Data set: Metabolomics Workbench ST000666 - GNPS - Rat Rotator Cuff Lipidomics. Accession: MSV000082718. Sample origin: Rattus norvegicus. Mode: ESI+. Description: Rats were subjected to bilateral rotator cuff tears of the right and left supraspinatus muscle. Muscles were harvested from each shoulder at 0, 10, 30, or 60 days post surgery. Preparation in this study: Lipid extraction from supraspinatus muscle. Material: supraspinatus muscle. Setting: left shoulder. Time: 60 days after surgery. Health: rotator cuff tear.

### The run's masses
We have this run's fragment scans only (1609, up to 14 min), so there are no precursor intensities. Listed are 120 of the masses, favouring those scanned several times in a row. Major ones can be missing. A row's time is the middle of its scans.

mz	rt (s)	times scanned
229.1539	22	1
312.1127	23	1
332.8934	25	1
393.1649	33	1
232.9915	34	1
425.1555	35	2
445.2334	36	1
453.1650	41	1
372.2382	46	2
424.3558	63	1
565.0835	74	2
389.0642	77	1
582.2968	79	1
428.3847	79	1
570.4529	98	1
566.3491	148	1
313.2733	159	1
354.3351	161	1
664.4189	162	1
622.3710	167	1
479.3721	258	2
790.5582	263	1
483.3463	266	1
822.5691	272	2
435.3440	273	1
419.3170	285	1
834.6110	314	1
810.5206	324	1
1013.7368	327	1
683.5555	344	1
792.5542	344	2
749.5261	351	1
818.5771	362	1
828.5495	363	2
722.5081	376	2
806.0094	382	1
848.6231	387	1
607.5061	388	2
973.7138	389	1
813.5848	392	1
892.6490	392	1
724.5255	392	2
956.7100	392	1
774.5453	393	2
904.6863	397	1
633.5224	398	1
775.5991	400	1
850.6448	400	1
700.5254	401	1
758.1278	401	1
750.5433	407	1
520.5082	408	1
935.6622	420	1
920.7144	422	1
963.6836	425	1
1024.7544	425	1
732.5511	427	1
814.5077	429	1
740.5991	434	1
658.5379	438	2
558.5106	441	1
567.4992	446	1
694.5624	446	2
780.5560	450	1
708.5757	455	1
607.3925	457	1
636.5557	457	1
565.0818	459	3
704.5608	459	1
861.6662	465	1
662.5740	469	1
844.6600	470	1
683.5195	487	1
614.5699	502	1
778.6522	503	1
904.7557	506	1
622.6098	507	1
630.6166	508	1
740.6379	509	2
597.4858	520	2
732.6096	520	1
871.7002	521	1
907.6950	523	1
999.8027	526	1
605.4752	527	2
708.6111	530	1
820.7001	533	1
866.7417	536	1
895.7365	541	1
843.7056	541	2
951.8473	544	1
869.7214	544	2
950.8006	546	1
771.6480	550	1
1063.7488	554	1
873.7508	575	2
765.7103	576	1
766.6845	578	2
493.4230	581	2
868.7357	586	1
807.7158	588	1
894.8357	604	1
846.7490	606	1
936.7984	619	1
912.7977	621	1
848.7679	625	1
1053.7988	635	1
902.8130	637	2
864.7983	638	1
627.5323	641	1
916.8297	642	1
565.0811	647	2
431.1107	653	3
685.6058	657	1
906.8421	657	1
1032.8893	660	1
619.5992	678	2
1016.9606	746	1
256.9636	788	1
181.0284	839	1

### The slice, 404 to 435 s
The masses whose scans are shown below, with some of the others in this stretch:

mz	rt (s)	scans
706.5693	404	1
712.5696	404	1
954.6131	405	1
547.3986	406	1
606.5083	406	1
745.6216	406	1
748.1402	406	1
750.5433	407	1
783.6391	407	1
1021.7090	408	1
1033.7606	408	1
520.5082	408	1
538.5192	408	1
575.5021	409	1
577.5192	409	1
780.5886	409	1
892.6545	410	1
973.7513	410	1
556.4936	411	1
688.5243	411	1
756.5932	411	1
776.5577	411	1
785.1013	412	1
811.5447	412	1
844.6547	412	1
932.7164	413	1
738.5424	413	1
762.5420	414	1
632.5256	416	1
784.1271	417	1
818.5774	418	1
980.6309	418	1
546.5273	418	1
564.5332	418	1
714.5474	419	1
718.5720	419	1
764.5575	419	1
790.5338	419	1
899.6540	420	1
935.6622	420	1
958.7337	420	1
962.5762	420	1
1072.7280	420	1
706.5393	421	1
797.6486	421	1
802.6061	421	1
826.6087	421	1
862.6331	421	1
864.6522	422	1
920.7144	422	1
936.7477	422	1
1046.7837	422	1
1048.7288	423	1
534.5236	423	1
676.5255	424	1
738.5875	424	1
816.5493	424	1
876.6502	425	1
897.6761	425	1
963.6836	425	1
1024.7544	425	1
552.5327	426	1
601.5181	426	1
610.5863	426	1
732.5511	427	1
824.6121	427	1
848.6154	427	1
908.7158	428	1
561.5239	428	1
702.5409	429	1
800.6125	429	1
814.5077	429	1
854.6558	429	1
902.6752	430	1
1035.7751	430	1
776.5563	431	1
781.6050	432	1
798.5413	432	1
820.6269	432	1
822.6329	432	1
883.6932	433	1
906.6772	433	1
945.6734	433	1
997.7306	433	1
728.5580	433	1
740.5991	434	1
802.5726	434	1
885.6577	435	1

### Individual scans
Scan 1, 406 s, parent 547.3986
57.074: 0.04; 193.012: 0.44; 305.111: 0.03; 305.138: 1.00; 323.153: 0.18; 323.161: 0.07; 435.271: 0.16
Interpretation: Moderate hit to Tris(2-ethylhexyl)trimellitate, CCCCC(CC)COC(=O)c1ccc(C(=O)OCC(CC)CCCC)c(C(=O)OCC(CC)CCCC)c1; C33H54O6 as [M+H]+. The formula is firmer than the structure. Class: Benzenoids > Benzene and substituted derivatives.
Assigned peaks:
435.271 = C25H39O6+
305.138 = C17H21O5+
193.012 = C9H5O5+

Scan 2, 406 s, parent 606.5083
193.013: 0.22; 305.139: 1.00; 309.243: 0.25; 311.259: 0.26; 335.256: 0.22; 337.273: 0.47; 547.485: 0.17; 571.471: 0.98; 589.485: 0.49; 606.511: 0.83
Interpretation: Level 3: DG 34:4 | C37H64O5 | [M+NH4]+.
Assigned peaks:
606.511 = C37H68NO5+ precursor
589.485 = C37H65O5+ loss of NH3
571.471 = C37H63O4+ loss of H2O + NH3
337.273 = C21H37O3+
335.256 = C21H35O3+
311.259 = C19H35O3+
309.243 = C19H33O3+

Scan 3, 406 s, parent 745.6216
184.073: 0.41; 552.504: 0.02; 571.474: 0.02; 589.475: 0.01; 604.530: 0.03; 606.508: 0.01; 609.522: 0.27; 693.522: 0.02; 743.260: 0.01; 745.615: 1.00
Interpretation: SM 37:1;O2, C42H85N2O6P, [M+H]+; sphingomyelin by its class-specific fragments.
Assigned peaks:
745.615 = C42H86N2O6P+ precursor
184.073 = C5H15NO4P+

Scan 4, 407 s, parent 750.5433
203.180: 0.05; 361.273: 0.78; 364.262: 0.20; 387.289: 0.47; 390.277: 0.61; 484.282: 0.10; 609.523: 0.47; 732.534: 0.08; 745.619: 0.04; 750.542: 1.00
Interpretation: C43H77NO7P+; most likely C43H76NO7P as [M+H]+. No structure assigned. Likely class: Glycerophospholipids.
Assigned peaks:
750.542 = C43H77NO7P+ precursor
732.534 = C43H75NO6P+ loss of H2O
609.523 = C41H69O3+
484.282 = C25H43NO6P+
387.289 = C25H39O3+
361.273 = C23H37O3+
203.180 = C15H23+

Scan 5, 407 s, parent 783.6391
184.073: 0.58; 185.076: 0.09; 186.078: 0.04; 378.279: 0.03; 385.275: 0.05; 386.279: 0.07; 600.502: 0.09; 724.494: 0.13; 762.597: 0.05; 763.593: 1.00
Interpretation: SM 40:3;O2, C45H87N2O6P, [M+H]+; sphingomyelin by its class-specific fragments. Sum composition; the individual chains are not resolved.
Assigned peaks:
184.073 = C5H15NO4P+

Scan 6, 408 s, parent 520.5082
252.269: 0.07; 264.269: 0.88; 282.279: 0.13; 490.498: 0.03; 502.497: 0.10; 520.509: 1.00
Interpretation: Ion formula C34H66NO2+; adduct and structure open. Likely class: Sphingolipids.
Assigned peaks:
520.509 = C34H66NO2+ precursor
502.497 = C34H64NO+ loss of H2O
282.279 = C18H36NO+
264.269 = C18H34N+
252.269 = C17H34N+

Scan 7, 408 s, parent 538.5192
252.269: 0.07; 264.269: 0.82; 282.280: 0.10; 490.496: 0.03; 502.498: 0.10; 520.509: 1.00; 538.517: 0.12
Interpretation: Lipid: Cer 18:1;O2/16:0 (C34H67NO3, [M+H]+). Double-bond positions are not determined.
Assigned peaks:
538.517 = C34H68NO3+ precursor
520.509 = C34H66NO2+ loss of H2O
502.498 = C34H64NO+ loss of 2 H2O
282.280 = C18H36NO+
264.269 = C18H34N+
252.269 = C17H34N+

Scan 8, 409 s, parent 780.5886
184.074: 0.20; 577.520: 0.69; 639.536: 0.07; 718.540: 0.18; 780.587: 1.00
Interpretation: Best ion formula, uncertain: C45H83NO7P+.
Assigned peaks:
780.587 = C45H83NO7P+ precursor
577.520 = C37H69O4+
184.074 = C5H15NO4P+

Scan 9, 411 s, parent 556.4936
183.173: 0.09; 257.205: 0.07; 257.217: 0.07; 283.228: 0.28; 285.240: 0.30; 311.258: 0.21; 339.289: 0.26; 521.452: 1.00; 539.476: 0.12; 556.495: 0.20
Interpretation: Fragments are those of a diacylglycerol. Mass fits DG 30:1, C33H62O5, as [M+NH4]+.
Assigned peaks:
556.495 = C33H66NO5+ precursor
339.289 = C21H39O3+
311.258 = C19H35O3+
283.228 = C17H31O3+
183.173 = C12H23O+

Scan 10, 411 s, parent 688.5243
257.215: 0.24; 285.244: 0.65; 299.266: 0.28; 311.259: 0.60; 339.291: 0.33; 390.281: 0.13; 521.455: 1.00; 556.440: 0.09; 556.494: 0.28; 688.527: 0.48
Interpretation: Best ion formula, uncertain: C38H75NO7P+. Likely class: Glycerophospholipids. This scan alone may not settle the call.
Assigned peaks:
688.527 = C38H75NO7P+ precursor
521.455 = C33H61O4+
339.291 = C21H39O3+
311.259 = C19H35O3+
285.244 = C17H33O3+

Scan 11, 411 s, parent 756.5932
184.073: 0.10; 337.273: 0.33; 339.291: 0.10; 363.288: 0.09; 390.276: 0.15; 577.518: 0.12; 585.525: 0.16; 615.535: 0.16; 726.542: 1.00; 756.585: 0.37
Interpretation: Best ion formula, uncertain: C43H83NO7P+. Likely class: Glycerophospholipids.
Assigned peaks:
756.585 = C43H83NO7P+ precursor
726.542 = C41H77NO7P+ loss of C2H6
615.535 = C40H71O4+
585.525 = C39H69O3+
577.518 = C37H69O4+
390.276 = C20H41NO4P+
363.288 = C23H39O3+
339.291 = C21H39O3+
337.273 = C21H37O3+
184.073 = C5H15NO4P+

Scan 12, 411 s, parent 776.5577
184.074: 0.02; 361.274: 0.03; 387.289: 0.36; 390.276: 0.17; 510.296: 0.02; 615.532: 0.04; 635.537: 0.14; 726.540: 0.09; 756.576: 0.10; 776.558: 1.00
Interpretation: Ion formula C45H79NO7P+; adduct and structure open. Likely class: Glycerophospholipids.
Assigned peaks:
776.558 = C45H79NO7P+ precursor
726.540 = C41H77NO7P+ loss of C4H2
615.532 = C40H71O4+
510.296 = C27H45NO6P+
387.289 = C25H39O3+
361.274 = C23H37O3+
184.074 = C5H15NO4P+

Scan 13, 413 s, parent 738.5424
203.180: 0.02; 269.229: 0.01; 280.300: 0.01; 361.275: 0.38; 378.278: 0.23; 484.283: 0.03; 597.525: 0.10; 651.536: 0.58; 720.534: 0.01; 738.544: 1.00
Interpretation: C42H77NO7P+; most likely C42H76NO7P as [M+H]+. No structure assigned. Likely class: Glycerophospholipids.
Assigned peaks:
738.544 = C42H77NO7P+ precursor
597.525 = C40H69O3+
484.283 = C25H43NO6P+
361.275 = C23H37O3+

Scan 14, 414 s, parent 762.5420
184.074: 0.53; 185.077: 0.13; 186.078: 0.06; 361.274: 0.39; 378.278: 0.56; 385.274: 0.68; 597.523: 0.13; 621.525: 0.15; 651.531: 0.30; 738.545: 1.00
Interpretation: Ion formula C44H77NO7P+; adduct and structure open. Likely class: Glycerophospholipids.
Assigned peaks:
621.525 = C42H69O3+
597.523 = C40H69O3+
361.274 = C23H37O3+
184.074 = C5H15NO4P+

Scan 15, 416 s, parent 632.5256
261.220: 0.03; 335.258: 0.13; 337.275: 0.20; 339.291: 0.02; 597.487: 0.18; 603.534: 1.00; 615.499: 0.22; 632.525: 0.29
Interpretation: Ion formula C39H70NO5+; adduct and structure open.

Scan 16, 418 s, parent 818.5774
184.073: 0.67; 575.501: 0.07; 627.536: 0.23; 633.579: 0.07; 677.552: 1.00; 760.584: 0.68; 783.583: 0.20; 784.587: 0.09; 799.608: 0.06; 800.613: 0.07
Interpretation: Best ion formula, uncertain: C46H86KNO6P+. Another ion of the same compound would help confirm this.

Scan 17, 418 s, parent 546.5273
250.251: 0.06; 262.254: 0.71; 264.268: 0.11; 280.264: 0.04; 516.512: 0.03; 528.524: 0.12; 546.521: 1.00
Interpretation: A weak lead: Cer 36:2;O2, C36H69NO3, [M+H-H2O]+.
Assigned peaks:
546.521 = C36H68NO2+ precursor
516.512 = C35H66NO+ loss of CH2O
280.264 = C18H34NO+
264.268 = C18H34N+
262.254 = C18H32N+
250.251 = C17H32N+

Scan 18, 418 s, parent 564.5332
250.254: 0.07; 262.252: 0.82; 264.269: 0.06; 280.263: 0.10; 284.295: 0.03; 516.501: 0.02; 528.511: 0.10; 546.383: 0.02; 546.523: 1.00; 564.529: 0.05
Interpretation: A weak lead: Cer 36:2;O2, C36H69NO3, [M+H]+.
Assigned peaks:
564.529 = C36H70NO3+ precursor
546.523 = C36H68NO2+ loss of H2O
528.511 = C36H66NO+ loss of 2 H2O
280.263 = C18H34NO+
264.269 = C18H34N+
262.252 = C18H32N+
250.254 = C17H32N+

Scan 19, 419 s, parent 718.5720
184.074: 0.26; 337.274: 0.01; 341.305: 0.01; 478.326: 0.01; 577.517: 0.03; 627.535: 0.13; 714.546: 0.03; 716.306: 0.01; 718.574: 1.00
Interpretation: [M+H]+ of PC O-32:1, C40H80NO7P (rule-based lipid annotation). Only the total of carbons and double bonds is known.
Assigned peaks:
718.574 = C40H81NO7P+ precursor
577.517 = C37H69O4+
341.305 = C21H41O3+
184.074 = C5H15NO4P+

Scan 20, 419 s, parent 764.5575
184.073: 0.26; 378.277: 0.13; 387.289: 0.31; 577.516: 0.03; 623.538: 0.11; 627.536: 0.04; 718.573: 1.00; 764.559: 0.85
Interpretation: Best ion formula, uncertain: C44H79NO7P+.

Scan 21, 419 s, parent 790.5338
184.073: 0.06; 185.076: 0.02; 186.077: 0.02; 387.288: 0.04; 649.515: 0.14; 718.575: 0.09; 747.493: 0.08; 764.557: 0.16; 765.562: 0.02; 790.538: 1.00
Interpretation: Best ion formula, uncertain: C45H77NO8P+.

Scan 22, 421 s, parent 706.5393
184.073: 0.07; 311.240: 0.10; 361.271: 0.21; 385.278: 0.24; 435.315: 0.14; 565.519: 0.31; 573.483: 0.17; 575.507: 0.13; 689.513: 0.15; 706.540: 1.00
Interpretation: Ion formula C45H72NO5+; adduct and structure open. Likely class: Glycerolipids.
Assigned peaks:
706.540 = C45H72NO5+ precursor
689.513 = C45H69O5+ loss of NH3

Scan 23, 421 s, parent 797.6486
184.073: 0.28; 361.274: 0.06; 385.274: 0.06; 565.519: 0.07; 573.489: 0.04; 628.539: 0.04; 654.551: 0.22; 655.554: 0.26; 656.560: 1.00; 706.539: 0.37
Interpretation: Likely the lipid SM 41:3;O2 (C46H89N2O6P, [M+H]+).
Assigned peaks:
184.073 = C5H15NO4P+

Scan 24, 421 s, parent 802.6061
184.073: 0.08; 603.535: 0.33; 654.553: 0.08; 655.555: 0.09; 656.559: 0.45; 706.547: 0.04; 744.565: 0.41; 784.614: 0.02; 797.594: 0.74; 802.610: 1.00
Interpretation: Best ion formula, uncertain: C46H86NNaO6P+. Another ion of the same compound would help confirm this.

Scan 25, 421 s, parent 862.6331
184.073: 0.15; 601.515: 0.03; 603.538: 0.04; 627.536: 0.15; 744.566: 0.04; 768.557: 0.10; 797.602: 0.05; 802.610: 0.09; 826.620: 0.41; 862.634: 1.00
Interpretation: Best ion formula, uncertain: C50H89NO8P+.
Assigned peaks:
862.634 = C50H89NO8P+ precursor
802.610 = C48H85NO6P+ loss of C2H4O2
797.602 = C46H86O8P+ loss of C4H3N
768.557 = C43H79NO8P+ loss of C7H10
744.566 = C45H79NO5P+
627.536 = C41H71O4+
184.073 = C5H15NO4P+

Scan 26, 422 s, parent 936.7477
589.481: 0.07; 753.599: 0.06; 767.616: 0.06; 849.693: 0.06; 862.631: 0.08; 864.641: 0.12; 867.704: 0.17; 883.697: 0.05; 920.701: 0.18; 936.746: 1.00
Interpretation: Unassigned.

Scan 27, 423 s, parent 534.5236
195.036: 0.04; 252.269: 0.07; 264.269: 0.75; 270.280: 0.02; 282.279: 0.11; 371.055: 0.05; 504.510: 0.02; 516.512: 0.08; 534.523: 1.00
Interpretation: Ion formula C35H68NO2+; adduct and structure open. Likely class: Sphingolipids.
Assigned peaks:
534.523 = C35H68NO2+ precursor
516.512 = C35H66NO+ loss of H2O
282.279 = C18H36NO+
264.269 = C18H34N+
252.269 = C17H34N+

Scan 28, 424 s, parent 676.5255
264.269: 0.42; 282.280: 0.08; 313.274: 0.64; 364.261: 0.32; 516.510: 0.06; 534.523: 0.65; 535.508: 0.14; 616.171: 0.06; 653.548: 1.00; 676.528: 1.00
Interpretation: Ion formula C37H75NO7P+; adduct and structure open. Likely class: Glycerophospholipids.
Assigned peaks:
676.528 = C37H75NO7P+ precursor
535.508 = C35H67O3+
534.523 = C35H68NO2+
364.261 = C18H39NO4P+
313.274 = C19H37O3+
282.280 = C18H36NO+
264.269 = C18H34N+

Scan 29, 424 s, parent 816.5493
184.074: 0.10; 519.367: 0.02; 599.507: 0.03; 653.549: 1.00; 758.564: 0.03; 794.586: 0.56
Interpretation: Best ion formula, uncertain: C45H80NNaO8P+.

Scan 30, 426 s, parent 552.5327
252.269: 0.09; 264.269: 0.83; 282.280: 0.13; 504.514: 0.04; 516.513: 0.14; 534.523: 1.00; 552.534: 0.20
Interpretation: Lipid: Cer 18:1;O2/17:0 (C35H69NO3, [M+H]+). Double-bond positions are not determined.
Assigned peaks:
552.534 = C35H70NO3+ precursor
534.523 = C35H68NO2+ loss of H2O
516.513 = C35H66NO+ loss of 2 H2O
504.514 = C34H66NO+ loss of CH4O2
282.280 = C18H36NO+
264.269 = C18H34N+
252.269 = C17H34N+

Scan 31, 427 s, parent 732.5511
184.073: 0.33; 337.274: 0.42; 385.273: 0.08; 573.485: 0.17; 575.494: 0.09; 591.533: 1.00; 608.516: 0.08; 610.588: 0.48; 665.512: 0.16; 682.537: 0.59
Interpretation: Ion formula C40H79NO8P+; adduct and structure open. Likely class: Glycerophospholipids.
Assigned peaks:
682.537 = C36H77NO8P+ loss of C4H2
665.512 = C36H74O8P+ loss of C4H5N
608.516 = C37H71NO3P+
591.533 = C38H71O4+
573.485 = C37H65O4+
337.274 = C21H37O3+
184.073 = C5H15NO4P+

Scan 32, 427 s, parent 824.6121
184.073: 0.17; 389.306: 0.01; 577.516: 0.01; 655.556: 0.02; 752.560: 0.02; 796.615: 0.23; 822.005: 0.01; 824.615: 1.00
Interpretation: Best ion formula, uncertain: C47H87NO8P+.

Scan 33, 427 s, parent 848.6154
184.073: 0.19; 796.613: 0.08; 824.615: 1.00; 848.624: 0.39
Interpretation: Best ion formula, uncertain: C49H87NO8P+.

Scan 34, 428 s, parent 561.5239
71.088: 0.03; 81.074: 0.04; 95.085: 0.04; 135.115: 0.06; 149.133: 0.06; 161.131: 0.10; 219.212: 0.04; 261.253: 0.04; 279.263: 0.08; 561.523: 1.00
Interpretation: Small ions: 149.133 C11H17+.

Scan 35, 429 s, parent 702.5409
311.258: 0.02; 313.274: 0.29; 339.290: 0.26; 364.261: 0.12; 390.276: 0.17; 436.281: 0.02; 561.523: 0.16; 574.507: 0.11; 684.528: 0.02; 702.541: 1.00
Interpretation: C39H77NO7P+; most likely C39H76NO7P as [M+H]+. No structure assigned. Likely class: Glycerophospholipids.
Assigned peaks:
702.541 = C39H77NO7P+ precursor
684.528 = C39H75NO6P+ loss of H2O
561.523 = C37H69O3+
436.281 = C21H43NO6P+
390.276 = C20H41NO4P+
339.290 = C21H39O3+
313.274 = C19H37O3+
311.258 = C19H35O3+

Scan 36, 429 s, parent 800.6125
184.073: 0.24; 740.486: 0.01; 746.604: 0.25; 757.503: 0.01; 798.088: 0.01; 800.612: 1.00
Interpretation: Best ion formula, uncertain: C45H87NO8P+. Likely class: Glycerophospholipids.
Assigned peaks:
800.612 = C45H87NO8P+ precursor
746.604 = C42H85NO7P+ loss of C3H2O
184.073 = C5H15NO4P+

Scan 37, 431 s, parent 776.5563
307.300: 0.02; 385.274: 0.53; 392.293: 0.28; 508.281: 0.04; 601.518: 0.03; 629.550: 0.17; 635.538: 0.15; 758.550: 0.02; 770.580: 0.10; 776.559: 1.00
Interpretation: Ion formula C45H79NO7P+; adduct and structure open. Likely class: Glycerophospholipids.
Assigned peaks:
776.559 = C45H79NO7P+ precursor
758.550 = C45H77NO6P+ loss of H2O
629.550 = C41H73O4+
601.518 = C39H69O4+
508.281 = C27H43NO6P+

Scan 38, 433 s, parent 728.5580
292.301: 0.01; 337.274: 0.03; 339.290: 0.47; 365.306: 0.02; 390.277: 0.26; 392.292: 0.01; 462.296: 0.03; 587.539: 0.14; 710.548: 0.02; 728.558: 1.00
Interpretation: Ion formula C41H79NO7P+; adduct and structure open. Likely class: Glycerophospholipids.
Assigned peaks:
728.558 = C41H79NO7P+ precursor
710.548 = C41H77NO6P+ loss of H2O
587.539 = C39H71O3+
462.296 = C23H45NO6P+
339.290 = C21H39O3+
337.274 = C21H37O3+

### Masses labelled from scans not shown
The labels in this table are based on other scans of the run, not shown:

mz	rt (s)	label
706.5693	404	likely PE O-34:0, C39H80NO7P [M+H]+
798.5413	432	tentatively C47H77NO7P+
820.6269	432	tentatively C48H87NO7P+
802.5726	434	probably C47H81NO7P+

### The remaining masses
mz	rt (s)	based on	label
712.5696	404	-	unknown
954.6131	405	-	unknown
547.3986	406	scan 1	tentatively Tris(2-ethylhexyl)trimellitate or an isomer, C33H54O6 [M+H]+, usually a lab contaminant
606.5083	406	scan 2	DG 34:4, C37H64O5 [M+NH4]+
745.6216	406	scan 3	SM 37:1;O2, C42H85N2O6P [M+H]+
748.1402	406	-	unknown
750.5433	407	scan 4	probably C43H76NO7P [M+H]+
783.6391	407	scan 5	SM 40:3;O2, C45H87N2O6P [M+H]+
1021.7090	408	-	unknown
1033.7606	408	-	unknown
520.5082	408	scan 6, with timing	probably [M+H-H2O]+ of the molecule that gives 538.5192 (Cer 18:1;O2/16:0)
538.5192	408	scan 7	Cer 18:1;O2/16:0, C34H67NO3 [M+H]+
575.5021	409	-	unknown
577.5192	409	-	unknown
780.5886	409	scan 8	tentatively C45H83NO7P+
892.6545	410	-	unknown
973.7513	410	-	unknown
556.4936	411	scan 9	DG 30:1, C33H62O5 [M+NH4]+
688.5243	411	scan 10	tentatively C38H75NO7P+
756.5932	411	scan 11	tentatively C43H83NO7P+
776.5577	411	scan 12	C45H79NO7P+
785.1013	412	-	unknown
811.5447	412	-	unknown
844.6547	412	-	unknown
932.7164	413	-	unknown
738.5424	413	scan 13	probably C42H76NO7P [M+H]+
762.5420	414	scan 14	C44H77NO7P+
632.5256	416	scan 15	probably C39H70NO5+
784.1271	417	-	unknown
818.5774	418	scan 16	tentatively C46H86KNO6P+
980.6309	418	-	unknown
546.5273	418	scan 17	tentatively Cer 36:2;O2, C36H69NO3 [M+H-H2O]+
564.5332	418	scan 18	tentatively Cer 36:2;O2, C36H69NO3 [M+H]+
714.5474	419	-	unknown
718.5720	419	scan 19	PC O-32:1, C40H80NO7P [M+H]+
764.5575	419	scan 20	tentatively C44H79NO7P+
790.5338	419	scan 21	tentatively C45H77NO8P+
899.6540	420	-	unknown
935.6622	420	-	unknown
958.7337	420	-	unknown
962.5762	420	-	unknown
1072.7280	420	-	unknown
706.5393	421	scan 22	C45H72NO5+
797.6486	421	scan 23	likely SM 41:3;O2, C46H89N2O6P [M+H]+
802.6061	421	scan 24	tentatively C46H86NNaO6P+
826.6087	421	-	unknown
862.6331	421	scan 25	tentatively C50H89NO8P+
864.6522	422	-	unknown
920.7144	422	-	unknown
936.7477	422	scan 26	unknown
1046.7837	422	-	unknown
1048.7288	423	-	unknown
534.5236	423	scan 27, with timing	probably [M+H-H2O]+ of the molecule that gives 552.5327 (Cer 18:1;O2/17:0)
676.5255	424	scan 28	C37H75NO7P+
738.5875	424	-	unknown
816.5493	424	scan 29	tentatively C45H80NNaO8P+
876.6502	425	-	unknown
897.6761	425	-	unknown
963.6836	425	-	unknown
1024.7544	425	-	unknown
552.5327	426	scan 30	Cer 18:1;O2/17:0, C35H69NO3 [M+H]+
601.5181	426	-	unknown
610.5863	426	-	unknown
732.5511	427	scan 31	C40H79NO8P+
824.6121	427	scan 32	tentatively C47H87NO8P+
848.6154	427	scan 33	tentatively C49H87NO8P+
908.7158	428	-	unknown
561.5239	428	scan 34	unknown
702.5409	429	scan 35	probably C39H76NO7P [M+H]+
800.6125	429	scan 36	tentatively C45H87NO8P+
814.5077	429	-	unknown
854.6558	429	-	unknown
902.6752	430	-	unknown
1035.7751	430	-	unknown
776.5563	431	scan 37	C45H79NO7P+
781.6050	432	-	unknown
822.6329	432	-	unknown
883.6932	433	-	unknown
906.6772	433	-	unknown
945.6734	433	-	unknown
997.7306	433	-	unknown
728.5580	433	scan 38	C41H79NO7P+
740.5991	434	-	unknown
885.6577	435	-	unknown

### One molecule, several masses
- At 408 s, 2 masses probably come from one molecule, Cer 18:1;O2/16:0 (C34H67NO3): 538.5192 [M+H]+ and 520.5082 [M+H-H2O]+.
- At 426 s, 2 masses probably come from one molecule, Cer 18:1;O2/17:0 (C35H69NO3): 552.5327 [M+H]+ and 534.5236 [M+H-H2O]+.